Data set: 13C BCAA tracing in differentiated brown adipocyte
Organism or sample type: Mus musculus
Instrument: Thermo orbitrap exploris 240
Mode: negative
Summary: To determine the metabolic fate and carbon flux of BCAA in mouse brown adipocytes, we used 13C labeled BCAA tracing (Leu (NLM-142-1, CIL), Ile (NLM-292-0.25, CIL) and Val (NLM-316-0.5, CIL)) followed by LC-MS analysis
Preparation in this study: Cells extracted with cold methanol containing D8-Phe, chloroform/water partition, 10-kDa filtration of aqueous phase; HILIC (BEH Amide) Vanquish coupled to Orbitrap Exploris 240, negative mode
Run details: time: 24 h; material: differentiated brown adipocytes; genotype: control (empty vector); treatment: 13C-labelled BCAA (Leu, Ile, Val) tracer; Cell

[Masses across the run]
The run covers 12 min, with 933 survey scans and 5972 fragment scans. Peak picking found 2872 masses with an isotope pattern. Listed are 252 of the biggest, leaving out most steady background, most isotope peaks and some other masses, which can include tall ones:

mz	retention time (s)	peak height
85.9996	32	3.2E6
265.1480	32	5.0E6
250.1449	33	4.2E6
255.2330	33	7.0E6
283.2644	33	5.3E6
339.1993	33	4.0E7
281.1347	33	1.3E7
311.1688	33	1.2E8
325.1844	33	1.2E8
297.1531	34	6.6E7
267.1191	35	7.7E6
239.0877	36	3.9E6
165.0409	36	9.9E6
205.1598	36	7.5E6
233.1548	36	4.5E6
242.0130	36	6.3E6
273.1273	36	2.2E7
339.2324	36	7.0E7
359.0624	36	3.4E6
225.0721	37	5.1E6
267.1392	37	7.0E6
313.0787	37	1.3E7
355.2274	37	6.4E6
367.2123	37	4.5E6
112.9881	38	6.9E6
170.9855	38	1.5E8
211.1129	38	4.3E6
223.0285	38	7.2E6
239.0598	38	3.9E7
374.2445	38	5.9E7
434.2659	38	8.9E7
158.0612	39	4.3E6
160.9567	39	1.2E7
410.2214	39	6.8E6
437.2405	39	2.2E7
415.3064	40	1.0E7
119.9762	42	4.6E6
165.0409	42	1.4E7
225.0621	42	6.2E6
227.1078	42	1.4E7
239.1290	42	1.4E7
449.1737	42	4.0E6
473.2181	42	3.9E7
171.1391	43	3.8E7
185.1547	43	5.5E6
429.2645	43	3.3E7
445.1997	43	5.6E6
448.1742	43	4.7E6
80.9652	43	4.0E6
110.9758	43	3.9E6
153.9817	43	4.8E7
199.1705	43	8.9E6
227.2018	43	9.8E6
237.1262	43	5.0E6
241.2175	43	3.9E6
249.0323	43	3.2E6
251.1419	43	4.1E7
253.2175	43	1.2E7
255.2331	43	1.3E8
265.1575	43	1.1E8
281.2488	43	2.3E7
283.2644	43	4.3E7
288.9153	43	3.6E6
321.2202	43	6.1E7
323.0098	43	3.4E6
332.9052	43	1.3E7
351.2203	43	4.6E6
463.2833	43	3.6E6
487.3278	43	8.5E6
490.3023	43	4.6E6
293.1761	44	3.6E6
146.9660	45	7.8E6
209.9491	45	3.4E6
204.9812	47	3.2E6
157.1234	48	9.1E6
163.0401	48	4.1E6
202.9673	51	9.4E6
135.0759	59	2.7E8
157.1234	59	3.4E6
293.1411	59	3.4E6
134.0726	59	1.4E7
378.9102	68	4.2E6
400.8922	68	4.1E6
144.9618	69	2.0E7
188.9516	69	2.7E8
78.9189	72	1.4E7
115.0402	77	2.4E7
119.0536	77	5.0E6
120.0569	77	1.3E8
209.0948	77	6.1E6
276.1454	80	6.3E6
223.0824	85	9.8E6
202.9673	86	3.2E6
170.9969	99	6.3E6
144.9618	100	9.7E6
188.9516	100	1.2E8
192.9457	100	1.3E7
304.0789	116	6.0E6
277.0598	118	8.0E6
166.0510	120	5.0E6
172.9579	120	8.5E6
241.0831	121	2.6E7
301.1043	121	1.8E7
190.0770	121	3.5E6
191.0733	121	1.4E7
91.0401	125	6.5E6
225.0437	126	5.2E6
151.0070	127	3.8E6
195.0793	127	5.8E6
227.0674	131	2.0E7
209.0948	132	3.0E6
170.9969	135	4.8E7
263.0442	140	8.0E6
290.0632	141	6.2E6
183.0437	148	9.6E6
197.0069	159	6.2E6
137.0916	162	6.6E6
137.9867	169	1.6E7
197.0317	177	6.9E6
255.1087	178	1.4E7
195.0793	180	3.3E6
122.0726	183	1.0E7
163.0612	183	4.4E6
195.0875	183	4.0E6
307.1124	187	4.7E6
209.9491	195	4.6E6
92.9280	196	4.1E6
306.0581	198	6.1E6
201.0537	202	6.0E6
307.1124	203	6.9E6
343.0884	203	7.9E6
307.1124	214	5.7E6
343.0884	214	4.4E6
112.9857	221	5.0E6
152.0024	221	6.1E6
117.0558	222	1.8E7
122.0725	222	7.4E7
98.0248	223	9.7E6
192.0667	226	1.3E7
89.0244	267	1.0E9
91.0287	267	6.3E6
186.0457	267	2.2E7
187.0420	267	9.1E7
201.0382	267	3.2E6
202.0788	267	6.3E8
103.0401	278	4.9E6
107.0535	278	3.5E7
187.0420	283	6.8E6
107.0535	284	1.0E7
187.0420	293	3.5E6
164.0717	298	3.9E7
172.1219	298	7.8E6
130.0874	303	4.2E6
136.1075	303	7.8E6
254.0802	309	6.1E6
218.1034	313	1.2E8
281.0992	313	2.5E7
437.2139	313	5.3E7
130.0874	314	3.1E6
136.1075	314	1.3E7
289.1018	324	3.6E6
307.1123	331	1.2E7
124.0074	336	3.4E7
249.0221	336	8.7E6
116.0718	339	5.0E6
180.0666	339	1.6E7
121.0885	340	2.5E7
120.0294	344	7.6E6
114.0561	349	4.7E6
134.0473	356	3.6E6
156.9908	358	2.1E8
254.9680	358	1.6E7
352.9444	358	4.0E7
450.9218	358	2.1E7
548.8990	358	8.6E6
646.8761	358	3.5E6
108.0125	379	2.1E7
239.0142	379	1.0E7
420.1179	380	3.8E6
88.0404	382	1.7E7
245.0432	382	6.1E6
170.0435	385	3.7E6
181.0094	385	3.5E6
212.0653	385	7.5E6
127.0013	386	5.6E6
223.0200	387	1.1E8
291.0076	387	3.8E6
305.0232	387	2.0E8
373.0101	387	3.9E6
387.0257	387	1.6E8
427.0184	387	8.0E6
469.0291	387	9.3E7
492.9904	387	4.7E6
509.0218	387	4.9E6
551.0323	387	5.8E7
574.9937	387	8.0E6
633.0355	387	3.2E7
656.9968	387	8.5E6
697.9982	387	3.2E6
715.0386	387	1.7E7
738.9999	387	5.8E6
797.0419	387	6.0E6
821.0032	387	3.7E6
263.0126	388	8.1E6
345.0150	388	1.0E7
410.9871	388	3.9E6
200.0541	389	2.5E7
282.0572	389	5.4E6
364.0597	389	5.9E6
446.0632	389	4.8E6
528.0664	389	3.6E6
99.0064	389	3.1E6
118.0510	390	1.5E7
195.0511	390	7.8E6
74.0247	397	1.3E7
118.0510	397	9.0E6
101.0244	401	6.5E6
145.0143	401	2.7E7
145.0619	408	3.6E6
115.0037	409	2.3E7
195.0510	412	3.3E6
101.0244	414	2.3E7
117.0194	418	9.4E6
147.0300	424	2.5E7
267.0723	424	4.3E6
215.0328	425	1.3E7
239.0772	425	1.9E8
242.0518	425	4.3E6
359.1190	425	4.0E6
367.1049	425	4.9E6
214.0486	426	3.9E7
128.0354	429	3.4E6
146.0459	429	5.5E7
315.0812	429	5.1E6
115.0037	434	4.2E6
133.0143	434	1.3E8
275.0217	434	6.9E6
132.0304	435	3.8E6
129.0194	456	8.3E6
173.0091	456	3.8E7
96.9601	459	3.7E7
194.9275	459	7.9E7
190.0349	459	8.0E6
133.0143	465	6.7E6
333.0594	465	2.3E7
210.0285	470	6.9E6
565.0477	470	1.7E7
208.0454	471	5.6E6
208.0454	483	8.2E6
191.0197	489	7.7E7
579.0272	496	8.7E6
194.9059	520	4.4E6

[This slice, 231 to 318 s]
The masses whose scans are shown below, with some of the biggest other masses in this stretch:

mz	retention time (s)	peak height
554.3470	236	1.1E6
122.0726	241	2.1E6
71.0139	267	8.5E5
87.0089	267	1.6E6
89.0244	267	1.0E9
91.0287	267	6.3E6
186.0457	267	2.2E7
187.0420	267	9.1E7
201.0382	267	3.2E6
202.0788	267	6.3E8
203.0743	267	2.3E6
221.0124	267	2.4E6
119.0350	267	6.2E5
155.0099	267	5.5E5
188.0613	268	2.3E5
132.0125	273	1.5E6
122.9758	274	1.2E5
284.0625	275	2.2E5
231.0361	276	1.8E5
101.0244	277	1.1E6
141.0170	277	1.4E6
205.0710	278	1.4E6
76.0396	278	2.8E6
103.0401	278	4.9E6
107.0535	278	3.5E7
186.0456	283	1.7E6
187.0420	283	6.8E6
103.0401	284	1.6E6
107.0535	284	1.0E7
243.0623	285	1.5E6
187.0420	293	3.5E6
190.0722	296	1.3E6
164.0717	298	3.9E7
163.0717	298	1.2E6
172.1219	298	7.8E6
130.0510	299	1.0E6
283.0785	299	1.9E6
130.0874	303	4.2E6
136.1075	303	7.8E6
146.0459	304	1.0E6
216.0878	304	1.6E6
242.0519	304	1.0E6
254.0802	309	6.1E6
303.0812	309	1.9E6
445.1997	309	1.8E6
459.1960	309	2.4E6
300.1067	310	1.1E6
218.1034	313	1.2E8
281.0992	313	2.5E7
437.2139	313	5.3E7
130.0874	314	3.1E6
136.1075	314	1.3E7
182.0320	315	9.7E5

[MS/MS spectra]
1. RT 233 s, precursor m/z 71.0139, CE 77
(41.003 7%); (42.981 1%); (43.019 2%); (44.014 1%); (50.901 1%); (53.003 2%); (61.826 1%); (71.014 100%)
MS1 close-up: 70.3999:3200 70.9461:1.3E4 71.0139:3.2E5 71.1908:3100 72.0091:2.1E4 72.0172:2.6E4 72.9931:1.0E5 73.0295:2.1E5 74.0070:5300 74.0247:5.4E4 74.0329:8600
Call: Ion formula C3H3O2-; adduct and structure open. May be an in-source fragment. Confidence 1.00.
Peak assignments: 41.003 = C2HO-; 43.019 = C2H3O-; 53.003 = C3HO-; 71.014 = C3H3O2- (precursor)

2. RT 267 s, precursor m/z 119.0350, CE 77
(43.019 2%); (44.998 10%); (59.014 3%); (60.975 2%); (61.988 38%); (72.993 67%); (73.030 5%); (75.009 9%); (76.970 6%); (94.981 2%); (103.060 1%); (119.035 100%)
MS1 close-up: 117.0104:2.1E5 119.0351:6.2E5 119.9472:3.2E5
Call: Ion formula C4H7O4-; adduct and structure open. Confidence 1.00.
Peak assignments: 44.998 = CHO2-; 59.014 = C2H3O2-; 72.993 = C2HO3-; 73.030 = C3H5O2-; 75.009 = C2H3O3-; 119.035 = C4H7O4- (precursor)

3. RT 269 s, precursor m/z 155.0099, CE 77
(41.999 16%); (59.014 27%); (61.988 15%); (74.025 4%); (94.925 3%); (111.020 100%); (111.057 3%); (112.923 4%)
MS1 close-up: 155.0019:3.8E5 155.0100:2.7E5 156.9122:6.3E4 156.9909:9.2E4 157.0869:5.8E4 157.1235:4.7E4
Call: Ion formula C5H3N2O4-; adduct and structure open. Confidence 1.00. Class: Diazines.
Peak assignments: 41.999 = CNO-; 59.014 = C2H3O2-; 111.020 = C4H3N2O2-

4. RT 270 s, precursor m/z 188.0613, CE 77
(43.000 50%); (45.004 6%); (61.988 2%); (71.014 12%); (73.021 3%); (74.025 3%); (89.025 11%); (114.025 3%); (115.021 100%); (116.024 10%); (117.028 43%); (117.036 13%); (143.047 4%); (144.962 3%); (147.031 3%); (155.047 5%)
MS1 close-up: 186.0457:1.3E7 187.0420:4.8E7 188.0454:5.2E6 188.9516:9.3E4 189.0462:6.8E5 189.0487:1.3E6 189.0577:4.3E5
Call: No confident match or formula. The spectrum may be mixed.

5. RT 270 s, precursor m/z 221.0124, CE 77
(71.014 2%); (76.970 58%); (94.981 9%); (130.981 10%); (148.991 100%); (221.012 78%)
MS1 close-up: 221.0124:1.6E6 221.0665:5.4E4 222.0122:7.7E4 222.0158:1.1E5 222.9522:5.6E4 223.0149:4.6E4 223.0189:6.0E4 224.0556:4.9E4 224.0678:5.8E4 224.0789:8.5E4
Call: C7H9O6S- fits the precursor's mass; [M-H]- of C7H10O6S. Structure not assigned.
Peak assignments: 76.970 = CHO2S-; 94.981 = CH3O3S-; 130.981 = C4H3O3S-; 148.991 = C4H5O4S-; 221.012 = C7H9O6S- (precursor)

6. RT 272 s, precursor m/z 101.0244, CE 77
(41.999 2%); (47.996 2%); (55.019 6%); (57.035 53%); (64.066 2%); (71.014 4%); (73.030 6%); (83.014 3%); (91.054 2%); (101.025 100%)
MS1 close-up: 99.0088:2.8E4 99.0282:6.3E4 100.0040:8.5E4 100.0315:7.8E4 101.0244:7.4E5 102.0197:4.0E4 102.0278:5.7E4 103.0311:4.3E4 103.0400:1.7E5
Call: Ion formula C4H5O3-; adduct and structure open. Confidence 1.00.
Peak assignments: 55.019 = C3H3O-; 57.035 = C3H5O-; 71.014 = C3H3O2-; 73.030 = C3H5O2-; 83.014 = C4H3O2-; 101.025 = C4H5O3- (precursor)

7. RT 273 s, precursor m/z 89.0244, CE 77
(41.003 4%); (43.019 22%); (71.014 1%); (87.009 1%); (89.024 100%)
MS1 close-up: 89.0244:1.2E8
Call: Ion formula C3H5O3-; adduct and structure open. Confidence 1.00.
Peak assignments: 41.003 = C2HO-; 43.019 = C2H3O-; 71.014 = C3H3O2-; 89.024 = C3H5O3- (precursor)

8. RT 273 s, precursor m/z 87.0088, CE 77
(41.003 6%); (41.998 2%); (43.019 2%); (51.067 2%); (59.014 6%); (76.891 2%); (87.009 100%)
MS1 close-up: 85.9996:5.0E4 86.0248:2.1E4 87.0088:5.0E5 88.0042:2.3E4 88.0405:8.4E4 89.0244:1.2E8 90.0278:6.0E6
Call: Ion formula C3H3O3-; adduct and structure open. Confidence 1.00.
Peak assignments: 41.003 = C2HO-; 43.019 = C2H3O-; 59.014 = C2H3O2-; 87.009 = C3H3O3- (precursor)

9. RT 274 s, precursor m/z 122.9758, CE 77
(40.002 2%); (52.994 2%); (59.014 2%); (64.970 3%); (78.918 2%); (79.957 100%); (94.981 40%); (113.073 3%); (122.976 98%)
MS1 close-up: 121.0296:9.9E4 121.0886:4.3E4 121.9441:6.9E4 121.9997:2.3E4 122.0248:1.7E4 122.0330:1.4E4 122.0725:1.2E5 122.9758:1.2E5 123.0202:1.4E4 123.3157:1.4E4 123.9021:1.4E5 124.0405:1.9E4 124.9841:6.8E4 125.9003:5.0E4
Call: C2H3O4S-; most likely C2H4O4S as [M-H]-. No structure assigned. Confidence 1.00. Class: Organic sulfonic acids and derivatives.
Peak assignments: 94.981 = CH3O3S-; 122.976 = C2H3O4S- (precursor)
Possible structures for C2H4O4S [M-H]- (probability): Sulfoacetaldehyde, O=CCS(=O)(=O)O 0.48; oxirane-2-sulfonic acid, O=S(=O)(O)C1CO1 0.04; something else 0.48

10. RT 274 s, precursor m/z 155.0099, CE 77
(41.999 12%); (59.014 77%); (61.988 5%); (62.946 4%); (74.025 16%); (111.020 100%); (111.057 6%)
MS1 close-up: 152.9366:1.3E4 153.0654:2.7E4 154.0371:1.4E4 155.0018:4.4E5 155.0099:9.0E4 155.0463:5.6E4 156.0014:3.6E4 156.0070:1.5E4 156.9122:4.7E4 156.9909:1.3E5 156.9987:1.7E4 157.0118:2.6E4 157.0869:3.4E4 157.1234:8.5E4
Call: C5H3N2O4-; most likely C5H4N2O4 as [M-H]-. No structure assigned. Confidence 0.99. Class: Diazines.
Peak assignments: 41.999 = CNO-; 59.014 = C2H3O2-; 111.020 = C4H3N2O2-
Possible structures for C5H4N2O4 [M-H]- (probability): Orotic acid, O=C(O)c1cc(O)nc(O)n1 0.49; something else 0.51

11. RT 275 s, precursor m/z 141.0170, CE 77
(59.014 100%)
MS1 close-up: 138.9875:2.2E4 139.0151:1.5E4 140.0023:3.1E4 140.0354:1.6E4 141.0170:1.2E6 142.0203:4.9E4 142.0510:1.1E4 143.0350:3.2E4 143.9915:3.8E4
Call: C4H6NaO4-; most likely C4H8O4 as [M+Na-2H]-. No structure assigned. Another ion of the same compound would help confirm this. Confidence 0.93.
Peak assignments: 59.014 = C2H3O2-

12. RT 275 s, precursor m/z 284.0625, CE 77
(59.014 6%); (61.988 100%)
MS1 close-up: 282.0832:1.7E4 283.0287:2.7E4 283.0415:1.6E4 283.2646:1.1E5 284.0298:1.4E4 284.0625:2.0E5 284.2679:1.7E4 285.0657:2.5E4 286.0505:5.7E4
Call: Small ions: 59.014 C2H3O2-. Tentative formulas, best first: C8H14NO10-, score 0.81.

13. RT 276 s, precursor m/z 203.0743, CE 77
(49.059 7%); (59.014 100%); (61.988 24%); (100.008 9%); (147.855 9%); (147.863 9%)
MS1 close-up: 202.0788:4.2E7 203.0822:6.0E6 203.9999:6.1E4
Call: Small ions: 59.014 C2H3O2-. Tentative formulas, best first: C9H15O3S-, score 0.08. The spectrum may be mixed.

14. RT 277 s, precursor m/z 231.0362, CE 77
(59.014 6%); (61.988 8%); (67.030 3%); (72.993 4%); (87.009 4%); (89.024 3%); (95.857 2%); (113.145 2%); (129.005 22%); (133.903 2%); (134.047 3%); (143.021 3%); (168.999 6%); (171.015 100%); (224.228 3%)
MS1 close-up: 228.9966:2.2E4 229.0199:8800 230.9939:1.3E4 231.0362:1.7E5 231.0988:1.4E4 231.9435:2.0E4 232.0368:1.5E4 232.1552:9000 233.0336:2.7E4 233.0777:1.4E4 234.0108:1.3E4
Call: Losses from the precursor: C2H4O2 to 171.015.

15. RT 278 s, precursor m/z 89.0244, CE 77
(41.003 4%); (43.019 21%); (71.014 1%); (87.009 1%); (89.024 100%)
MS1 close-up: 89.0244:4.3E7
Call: Ion formula C3H5O3-; adduct and structure open. Confidence 1.00.
Peak assignments: 41.003 = C2HO-; 43.019 = C2H3O-; 71.014 = C3H3O2-; 89.024 = C3H5O3- (precursor)

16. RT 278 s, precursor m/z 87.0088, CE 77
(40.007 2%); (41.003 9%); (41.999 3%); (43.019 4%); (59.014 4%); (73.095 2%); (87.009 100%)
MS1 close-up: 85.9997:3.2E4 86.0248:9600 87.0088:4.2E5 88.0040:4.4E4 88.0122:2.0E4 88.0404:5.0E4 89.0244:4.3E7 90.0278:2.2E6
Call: Ion formula C3H3O3-; adduct and structure open. Confidence 1.00.
Peak assignments: 41.003 = C2HO-; 43.019 = C2H3O-; 59.014 = C2H3O2-; 87.009 = C3H3O3- (precursor)

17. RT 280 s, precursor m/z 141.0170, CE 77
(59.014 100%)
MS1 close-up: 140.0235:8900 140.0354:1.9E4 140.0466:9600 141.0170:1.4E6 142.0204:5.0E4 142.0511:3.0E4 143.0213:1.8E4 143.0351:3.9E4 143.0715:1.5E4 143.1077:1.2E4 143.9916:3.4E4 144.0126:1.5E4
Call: C4H6NaO4-; most likely C4H8O4 as [M+Na-2H]-. No structure assigned. Another ion of the same compound would help confirm this. Confidence 0.93.
Peak assignments: 59.014 = C2H3O2-

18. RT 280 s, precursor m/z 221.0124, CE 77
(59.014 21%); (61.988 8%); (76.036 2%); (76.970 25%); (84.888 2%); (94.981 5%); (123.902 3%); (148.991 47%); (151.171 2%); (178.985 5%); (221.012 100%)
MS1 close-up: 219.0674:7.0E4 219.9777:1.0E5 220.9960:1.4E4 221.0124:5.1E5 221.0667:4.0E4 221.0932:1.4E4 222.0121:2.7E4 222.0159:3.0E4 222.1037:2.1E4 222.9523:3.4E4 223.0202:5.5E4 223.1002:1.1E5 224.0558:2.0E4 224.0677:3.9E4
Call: Precursor ion composition C7H9O6S-; no structure assigned.
Peak assignments: 59.014 = C2H3O2-; 76.970 = CHO2S-; 94.981 = CH3O3S-; 148.991 = C4H5O4S-; 221.012 = C7H9O6S- (precursor)

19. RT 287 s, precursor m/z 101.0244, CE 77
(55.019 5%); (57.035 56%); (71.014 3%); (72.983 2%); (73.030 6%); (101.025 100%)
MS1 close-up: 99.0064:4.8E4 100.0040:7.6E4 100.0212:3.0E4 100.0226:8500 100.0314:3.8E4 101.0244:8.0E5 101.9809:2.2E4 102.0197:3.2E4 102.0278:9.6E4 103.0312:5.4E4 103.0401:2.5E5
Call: Ion formula C4H5O3-; adduct and structure open. May be an in-source fragment. Confidence 1.00.
Peak assignments: 55.019 = C3H3O-; 57.035 = C3H5O-; 71.014 = C3H3O2-; 73.030 = C3H5O2-; 101.025 = C4H5O3- (precursor)

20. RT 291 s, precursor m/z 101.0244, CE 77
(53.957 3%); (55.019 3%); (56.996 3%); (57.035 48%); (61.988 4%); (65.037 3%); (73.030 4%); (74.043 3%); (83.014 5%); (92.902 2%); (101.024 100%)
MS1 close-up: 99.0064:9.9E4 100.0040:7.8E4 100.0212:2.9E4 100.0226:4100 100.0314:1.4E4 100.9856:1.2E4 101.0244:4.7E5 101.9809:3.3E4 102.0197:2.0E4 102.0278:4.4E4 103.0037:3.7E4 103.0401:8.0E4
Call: Ion formula C4H5O3-; adduct and structure open. May be an in-source fragment. Confidence 1.00.
Peak assignments: 55.019 = C3H3O-; 57.035 = C3H5O-; 73.030 = C3H5O2-; 83.014 = C4H3O2-; 101.024 = C4H5O3- (precursor)

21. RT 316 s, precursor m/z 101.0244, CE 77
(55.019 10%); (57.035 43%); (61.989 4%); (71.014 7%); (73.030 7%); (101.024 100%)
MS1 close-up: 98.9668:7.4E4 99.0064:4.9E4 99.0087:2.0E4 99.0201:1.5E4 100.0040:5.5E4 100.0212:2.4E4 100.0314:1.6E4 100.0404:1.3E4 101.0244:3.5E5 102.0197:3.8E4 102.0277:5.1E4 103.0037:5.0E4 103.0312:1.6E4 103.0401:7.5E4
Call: Ion formula C4H5O3-; adduct and structure open. Confidence 1.00.
Peak assignments: 55.019 = C3H3O-; 57.035 = C3H5O-; 71.014 = C3H3O2-; 73.030 = C3H5O2-; 101.024 = C4H5O3- (precursor)

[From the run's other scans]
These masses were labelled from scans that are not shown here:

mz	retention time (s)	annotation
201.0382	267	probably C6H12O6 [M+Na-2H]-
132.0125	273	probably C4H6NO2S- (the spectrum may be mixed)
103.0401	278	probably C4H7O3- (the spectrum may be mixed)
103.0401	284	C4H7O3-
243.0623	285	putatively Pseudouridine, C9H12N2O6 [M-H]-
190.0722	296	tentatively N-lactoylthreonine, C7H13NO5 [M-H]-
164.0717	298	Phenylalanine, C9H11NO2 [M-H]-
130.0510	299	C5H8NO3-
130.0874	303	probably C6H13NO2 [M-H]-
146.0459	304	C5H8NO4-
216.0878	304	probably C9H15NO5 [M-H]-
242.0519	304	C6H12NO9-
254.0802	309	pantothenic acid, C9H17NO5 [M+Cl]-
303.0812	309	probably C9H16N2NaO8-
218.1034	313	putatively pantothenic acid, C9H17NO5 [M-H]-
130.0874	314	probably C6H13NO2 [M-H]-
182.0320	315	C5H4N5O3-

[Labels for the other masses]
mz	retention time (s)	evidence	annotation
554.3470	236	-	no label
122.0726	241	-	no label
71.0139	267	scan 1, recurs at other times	C3H3O2- (perhaps background, or a peak's tail)
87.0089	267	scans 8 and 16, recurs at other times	C3H3O3- (perhaps background, or a peak's tail)
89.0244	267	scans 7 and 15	C3H5O3-
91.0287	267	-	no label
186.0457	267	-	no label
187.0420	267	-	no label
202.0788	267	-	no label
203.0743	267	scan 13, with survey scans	probably an isotope peak of 202.0788
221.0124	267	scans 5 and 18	probably C7H10O6S [M-H]-
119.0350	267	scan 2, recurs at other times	C4H7O4- (perhaps background, or a peak's tail)
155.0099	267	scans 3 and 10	probably C5H4N2O4 [M-H]-
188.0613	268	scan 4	no label
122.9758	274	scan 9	probably C2H4O4S [M-H]-
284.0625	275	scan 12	no label
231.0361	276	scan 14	no label
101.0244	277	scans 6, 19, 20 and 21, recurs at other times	C4H5O3- (perhaps background, or a peak's tail)
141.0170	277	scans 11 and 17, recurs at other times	probably C4H8O4 [M+Na-2H]- (perhaps background, or a peak's tail)
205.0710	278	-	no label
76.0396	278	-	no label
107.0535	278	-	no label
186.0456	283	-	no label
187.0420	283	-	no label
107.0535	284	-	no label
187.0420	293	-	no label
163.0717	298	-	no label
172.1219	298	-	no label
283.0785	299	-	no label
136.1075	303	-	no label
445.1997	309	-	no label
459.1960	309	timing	probably [2M+Na-2H]- of the molecule that gives 254.0802 (pantothenic acid)
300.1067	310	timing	probably [M-H+CH3COONa]- of the molecule that gives 254.0802 (pantothenic acid)
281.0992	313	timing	probably [M+NO3]- of the molecule that gives 218.1034 (putatively pantothenic acid)
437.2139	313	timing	probably [2M-H]- of the molecule that gives 218.1034 (putatively pantothenic acid)
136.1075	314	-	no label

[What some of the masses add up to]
- At 309 s, 3 masses probably come from one molecule, pantothenic acid (C9H17NO5): 254.0802 [M+Cl]-, 300.1067 [M-H+CH3COONa]- and 459.1960 [2M+Na-2H]-.
- At 313 s, 3 masses probably come from one molecule, putatively pantothenic acid (C9H17NO5): 218.1034 [M-H]-, 281.0992 [M+NO3]- and 437.2139 [2M-H]-.